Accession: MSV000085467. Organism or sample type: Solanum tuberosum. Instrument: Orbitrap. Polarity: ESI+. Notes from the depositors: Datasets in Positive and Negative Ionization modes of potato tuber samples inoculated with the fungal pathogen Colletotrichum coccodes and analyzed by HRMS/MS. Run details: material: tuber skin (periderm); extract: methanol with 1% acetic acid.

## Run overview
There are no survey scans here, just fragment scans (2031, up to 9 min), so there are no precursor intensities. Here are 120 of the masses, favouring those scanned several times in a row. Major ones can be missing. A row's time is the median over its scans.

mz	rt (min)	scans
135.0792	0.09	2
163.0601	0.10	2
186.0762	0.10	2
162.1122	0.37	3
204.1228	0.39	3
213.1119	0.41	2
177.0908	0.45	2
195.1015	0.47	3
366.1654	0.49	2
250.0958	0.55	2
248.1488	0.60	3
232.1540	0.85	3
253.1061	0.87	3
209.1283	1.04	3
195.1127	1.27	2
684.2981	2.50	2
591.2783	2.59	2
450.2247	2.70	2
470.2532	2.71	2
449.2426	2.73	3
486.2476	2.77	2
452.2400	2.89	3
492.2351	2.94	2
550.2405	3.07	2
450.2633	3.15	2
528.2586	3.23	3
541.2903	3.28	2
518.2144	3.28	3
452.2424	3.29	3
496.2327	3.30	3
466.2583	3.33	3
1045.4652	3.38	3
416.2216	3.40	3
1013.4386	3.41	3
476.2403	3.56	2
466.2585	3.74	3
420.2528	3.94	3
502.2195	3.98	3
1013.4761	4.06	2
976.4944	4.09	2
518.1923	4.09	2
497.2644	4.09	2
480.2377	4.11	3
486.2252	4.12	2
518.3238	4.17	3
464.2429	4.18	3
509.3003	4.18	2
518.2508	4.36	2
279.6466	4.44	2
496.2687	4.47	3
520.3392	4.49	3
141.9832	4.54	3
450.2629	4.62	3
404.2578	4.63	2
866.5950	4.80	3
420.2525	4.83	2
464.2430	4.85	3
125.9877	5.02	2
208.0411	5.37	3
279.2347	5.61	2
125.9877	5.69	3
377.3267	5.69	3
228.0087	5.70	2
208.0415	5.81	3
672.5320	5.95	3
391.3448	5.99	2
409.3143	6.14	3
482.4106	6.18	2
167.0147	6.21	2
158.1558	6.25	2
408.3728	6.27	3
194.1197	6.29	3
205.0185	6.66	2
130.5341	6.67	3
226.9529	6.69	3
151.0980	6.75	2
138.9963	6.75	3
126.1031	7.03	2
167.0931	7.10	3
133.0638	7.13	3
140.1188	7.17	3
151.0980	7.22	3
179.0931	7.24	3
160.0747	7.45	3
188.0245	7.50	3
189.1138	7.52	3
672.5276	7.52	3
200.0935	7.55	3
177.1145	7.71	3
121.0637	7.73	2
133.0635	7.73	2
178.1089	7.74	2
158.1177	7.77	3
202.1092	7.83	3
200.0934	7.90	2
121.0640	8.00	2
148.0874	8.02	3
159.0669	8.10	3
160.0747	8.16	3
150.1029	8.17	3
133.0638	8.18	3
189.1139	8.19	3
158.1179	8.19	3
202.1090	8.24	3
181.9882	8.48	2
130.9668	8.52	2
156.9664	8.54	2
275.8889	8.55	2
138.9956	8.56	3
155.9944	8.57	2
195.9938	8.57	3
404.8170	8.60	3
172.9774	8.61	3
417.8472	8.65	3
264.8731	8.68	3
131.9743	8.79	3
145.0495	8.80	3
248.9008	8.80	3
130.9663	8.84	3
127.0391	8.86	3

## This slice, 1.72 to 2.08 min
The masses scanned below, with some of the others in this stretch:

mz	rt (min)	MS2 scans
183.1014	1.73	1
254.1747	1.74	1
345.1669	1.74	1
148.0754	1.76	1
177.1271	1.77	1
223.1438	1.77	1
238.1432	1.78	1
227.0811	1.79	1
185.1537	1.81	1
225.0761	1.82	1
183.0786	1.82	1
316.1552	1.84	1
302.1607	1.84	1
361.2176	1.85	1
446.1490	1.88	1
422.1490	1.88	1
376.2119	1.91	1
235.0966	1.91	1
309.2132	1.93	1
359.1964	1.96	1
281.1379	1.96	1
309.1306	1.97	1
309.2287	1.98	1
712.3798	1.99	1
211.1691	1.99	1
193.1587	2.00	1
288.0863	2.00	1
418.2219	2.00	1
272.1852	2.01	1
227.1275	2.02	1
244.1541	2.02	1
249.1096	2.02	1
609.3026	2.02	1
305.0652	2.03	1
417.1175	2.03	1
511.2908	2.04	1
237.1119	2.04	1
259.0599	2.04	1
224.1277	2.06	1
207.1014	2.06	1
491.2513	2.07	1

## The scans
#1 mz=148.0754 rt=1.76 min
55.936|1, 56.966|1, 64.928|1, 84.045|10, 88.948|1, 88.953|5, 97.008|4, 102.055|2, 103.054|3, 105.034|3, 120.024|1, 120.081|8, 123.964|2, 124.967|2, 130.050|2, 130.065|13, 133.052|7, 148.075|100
C9H10NO+; most likely C9H9NO as [M+H]+. No structure assigned. (p = 0.74)

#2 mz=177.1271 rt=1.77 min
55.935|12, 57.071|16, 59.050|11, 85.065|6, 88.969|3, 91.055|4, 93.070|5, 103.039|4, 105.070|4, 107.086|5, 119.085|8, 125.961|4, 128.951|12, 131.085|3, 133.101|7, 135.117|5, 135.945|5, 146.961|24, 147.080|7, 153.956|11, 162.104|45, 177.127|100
The ion is C12H17O+. This scan alone may not settle the call. (p = 0.97)

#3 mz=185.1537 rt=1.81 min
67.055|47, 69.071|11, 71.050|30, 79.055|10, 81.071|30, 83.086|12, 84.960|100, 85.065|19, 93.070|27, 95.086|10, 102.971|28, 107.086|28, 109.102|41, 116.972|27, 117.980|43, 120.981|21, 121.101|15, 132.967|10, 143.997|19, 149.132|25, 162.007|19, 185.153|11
C11H21O2+; most likely C11H20O2 as [M+H]+. No structure assigned. (p = 0.89)

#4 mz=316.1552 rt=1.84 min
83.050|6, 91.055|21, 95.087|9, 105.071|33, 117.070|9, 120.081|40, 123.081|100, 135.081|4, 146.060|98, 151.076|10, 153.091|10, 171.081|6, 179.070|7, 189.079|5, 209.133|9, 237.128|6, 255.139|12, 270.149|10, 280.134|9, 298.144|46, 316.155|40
C18H22NO4+; most likely C18H21NO4 as [M+H]+. No structure assigned. (p = 0.84)

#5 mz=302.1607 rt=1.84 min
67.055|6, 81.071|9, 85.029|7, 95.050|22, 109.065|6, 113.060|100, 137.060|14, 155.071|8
C14H24NO6+; most likely C14H20O6 as [M+NH4]+. No structure assigned. (p = 0.98).
Ranked candidates for C14H20O6 [M+NH4]+:
  10-epi-colletodiol, CC1CC=CC(=O)OC(C)CC(O)C(O)C=CC(=O)O1 21%
  Clonostachydiol, CC1CCC(O)C=CC(=O)OC(C)C(O)C=CC(=O)O1 5%
  something else 74%

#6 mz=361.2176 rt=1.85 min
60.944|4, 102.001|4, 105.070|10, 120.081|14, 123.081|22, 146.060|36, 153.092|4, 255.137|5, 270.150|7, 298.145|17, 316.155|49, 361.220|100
By mass alone: 123.081 C8H11O+, 120.081 C8H10N+, 105.070 C8H9+.

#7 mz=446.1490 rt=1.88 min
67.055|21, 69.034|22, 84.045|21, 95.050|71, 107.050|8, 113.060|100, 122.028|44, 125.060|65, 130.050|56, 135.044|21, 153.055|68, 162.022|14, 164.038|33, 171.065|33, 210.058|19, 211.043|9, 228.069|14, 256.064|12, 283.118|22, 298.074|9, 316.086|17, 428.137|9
By mass alone: 153.055 C8H9O3+, 130.050 C5H8NO3+, 125.060 C7H9O2+, 113.060 C6H9O2+, 95.050 C6H7O+.

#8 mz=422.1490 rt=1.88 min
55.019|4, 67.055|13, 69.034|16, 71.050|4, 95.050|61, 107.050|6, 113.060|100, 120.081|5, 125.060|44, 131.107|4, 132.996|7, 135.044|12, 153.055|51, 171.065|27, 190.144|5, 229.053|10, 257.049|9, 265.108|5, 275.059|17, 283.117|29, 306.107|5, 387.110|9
By mass alone: 153.055 C8H9O3+, 125.060 C7H9O2+, 113.060 C6H9O2+, 95.050 C6H7O+, 67.055 C5H7+.

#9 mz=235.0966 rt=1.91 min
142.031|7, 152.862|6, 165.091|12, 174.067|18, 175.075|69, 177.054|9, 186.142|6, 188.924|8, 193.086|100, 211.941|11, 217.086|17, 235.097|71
Tentatively Coixinden B, COC1=CC(O)(C(C)=O)c2ccc(OC)cc21 (C13H14O4, [M+H]+). (p = 0.52).
Ranked candidates for C13H14O4 [M+H]+:
  Coixinden B, COC1=CC(O)(C(C)=O)c2ccc(OC)cc21 52%
  1-(2-hydroxy-8-methoxy-2-methylchromen-3-yl)ethanone, COc1cccc2c1OC(C)(O)C(C(C)=O)=C2 4%
  1-(5,6-dimethoxy-3H-2-benzofuran-1-ylidene)propan-2-one, COc1cc2c(cc1OC)C(=CC(C)=O)OC2 4%
  something else 40%

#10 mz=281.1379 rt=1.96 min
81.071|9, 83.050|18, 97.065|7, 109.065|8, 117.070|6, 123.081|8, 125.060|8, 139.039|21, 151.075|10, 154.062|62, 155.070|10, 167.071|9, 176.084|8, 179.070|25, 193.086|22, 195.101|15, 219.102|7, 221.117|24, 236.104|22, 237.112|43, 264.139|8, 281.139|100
The ion is C15H21O5+. (p = 0.99)

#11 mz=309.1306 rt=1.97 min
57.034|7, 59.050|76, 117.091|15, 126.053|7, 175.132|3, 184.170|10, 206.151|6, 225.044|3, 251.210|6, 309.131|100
C14H22NaO6+; most likely C14H22O6 as [M+Na]+. No structure assigned. This ion alone may not settle the call. (p = 0.84)

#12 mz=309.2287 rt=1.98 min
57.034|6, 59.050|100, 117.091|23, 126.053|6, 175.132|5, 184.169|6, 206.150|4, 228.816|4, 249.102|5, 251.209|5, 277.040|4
By mass alone: 117.091 C6H13O2+, 57.034 C3H5O+.

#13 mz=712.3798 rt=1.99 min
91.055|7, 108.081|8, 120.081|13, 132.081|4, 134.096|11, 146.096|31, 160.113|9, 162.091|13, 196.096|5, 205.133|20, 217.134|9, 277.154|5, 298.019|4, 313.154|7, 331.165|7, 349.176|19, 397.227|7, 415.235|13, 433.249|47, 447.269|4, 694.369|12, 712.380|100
Best formula C37H48F3N7O4 as [M+H]+; not identified further.

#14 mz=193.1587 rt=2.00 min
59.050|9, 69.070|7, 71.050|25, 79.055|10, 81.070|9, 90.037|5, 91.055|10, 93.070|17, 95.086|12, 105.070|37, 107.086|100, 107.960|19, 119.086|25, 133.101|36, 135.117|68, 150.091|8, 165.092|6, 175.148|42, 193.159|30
The ion is C13H21O+. (p = 1.00)

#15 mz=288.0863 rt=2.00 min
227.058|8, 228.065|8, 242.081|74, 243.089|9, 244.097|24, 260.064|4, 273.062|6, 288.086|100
C15H14NO5+; most likely C15H13NO5 as [M+H]+. No structure assigned.

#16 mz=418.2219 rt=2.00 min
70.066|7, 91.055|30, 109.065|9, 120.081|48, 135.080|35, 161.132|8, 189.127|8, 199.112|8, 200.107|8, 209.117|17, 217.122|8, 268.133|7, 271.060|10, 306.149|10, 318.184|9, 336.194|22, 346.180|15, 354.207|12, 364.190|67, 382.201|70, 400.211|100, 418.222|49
The ion is C23H32NO6+. (p = 1.00)

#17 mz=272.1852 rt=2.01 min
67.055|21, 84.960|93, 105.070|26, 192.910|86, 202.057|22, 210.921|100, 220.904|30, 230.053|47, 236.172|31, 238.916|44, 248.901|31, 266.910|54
Tentative composition C14H26NO4+. The call may need more than this one scan. Some main peaks are unassigned, so the spectrum may be mixed.

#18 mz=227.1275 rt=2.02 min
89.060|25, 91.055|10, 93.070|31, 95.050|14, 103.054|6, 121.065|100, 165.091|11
Tentative composition C12H19O4+. (p = 0.82)

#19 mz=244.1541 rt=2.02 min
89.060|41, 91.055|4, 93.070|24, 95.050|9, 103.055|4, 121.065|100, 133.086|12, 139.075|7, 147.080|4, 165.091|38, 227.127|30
The ion is C12H22NO4+. (p = 0.99) Class: Phenol ethers.

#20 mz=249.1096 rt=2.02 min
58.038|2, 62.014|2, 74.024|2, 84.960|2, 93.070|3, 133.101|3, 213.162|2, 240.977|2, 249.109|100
Tentative composition C12H18NaO4+.

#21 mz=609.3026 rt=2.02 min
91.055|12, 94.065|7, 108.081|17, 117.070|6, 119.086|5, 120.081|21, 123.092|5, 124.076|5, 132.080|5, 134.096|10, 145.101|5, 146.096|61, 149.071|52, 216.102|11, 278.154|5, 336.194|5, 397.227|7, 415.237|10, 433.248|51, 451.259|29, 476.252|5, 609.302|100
By mass alone: 146.096 C10H12N+, 134.096 C9H12N+, 120.081 C8H10N+, 108.081 C7H10N+, 91.055 C7H7+.

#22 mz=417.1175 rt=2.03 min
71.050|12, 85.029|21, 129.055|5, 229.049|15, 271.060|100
C21H21O9+; most likely C21H20O9 as [M+H]+. No structure assigned. (p = 0.97)

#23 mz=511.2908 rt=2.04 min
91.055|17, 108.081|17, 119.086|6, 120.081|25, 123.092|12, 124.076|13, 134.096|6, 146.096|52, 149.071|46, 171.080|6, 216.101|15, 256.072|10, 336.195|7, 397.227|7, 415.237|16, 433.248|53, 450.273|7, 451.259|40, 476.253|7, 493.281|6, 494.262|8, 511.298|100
Ranked ion formulas (unconfirmed): C28H39N4O5+, score 0.75. Top candidate: [M+H]+ of C28H38N4O5. Losses from the precursor: H2O to 493.281. By mass alone: 146.096 C10H12N+, 124.076 C7H10NO+, 120.081 C8H10N+, 108.081 C7H10N+, 91.055 C7H7+.

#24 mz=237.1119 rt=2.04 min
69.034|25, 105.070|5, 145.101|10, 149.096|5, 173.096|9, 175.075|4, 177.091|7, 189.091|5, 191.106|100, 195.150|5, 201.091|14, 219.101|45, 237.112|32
The ion is C13H17O4+. (p = 1.00)

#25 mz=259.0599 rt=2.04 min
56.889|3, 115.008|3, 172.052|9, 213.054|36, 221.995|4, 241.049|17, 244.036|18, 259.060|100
C14H11O5+; most likely C14H10O5 as [M+H]+. No structure assigned. (p = 0.99)

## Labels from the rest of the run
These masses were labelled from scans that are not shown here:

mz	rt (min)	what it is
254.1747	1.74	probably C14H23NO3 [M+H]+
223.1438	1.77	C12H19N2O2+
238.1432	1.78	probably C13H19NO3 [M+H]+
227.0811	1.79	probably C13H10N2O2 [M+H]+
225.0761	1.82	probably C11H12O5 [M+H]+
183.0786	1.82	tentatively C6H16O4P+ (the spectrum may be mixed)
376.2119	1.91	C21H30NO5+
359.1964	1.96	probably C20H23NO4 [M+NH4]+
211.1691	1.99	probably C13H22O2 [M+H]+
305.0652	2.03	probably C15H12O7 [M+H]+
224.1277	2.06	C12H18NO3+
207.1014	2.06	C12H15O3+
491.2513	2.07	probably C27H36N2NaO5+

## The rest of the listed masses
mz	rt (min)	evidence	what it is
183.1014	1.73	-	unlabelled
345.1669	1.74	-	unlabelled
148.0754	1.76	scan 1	probably C9H9NO [M+H]+
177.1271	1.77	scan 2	probably C12H17O+
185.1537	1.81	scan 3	probably C11H20O2 [M+H]+
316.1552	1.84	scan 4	probably C18H21NO4 [M+H]+
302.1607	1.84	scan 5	probably C14H20O6 [M+NH4]+
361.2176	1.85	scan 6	unlabelled
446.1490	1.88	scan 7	unlabelled
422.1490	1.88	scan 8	unlabelled
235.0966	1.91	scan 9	tentatively Coixinden B, C13H14O4 [M+H]+
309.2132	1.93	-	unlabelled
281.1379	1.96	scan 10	C15H21O5+
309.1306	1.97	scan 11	probably C14H22O6 [M+Na]+
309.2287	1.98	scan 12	unlabelled
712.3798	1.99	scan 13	probably C37H48F3N7O4 [M+H]+
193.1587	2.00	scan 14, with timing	probably [M+H-H2O]+ of the molecule that gives 211.1691 (C13H22O2)
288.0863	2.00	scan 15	probably C15H13NO5 [M+H]+
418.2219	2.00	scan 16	C23H32NO6+
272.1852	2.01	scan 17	tentatively C14H26NO4+ (the spectrum may be mixed)
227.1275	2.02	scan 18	tentatively C12H19O4+
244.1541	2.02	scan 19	C12H22NO4+
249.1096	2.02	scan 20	tentatively C12H18NaO4+
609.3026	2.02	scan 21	unlabelled
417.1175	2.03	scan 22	probably C21H20O9 [M+H]+
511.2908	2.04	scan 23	unlabelled
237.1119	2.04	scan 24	C13H17O4+
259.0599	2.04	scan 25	probably C14H10O5 [M+H]+

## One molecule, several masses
- At 1.99 min, 2 masses probably come from one molecule, C13H22O2: 211.1691 [M+H]+ and 193.1587 [M+H-H2O]+.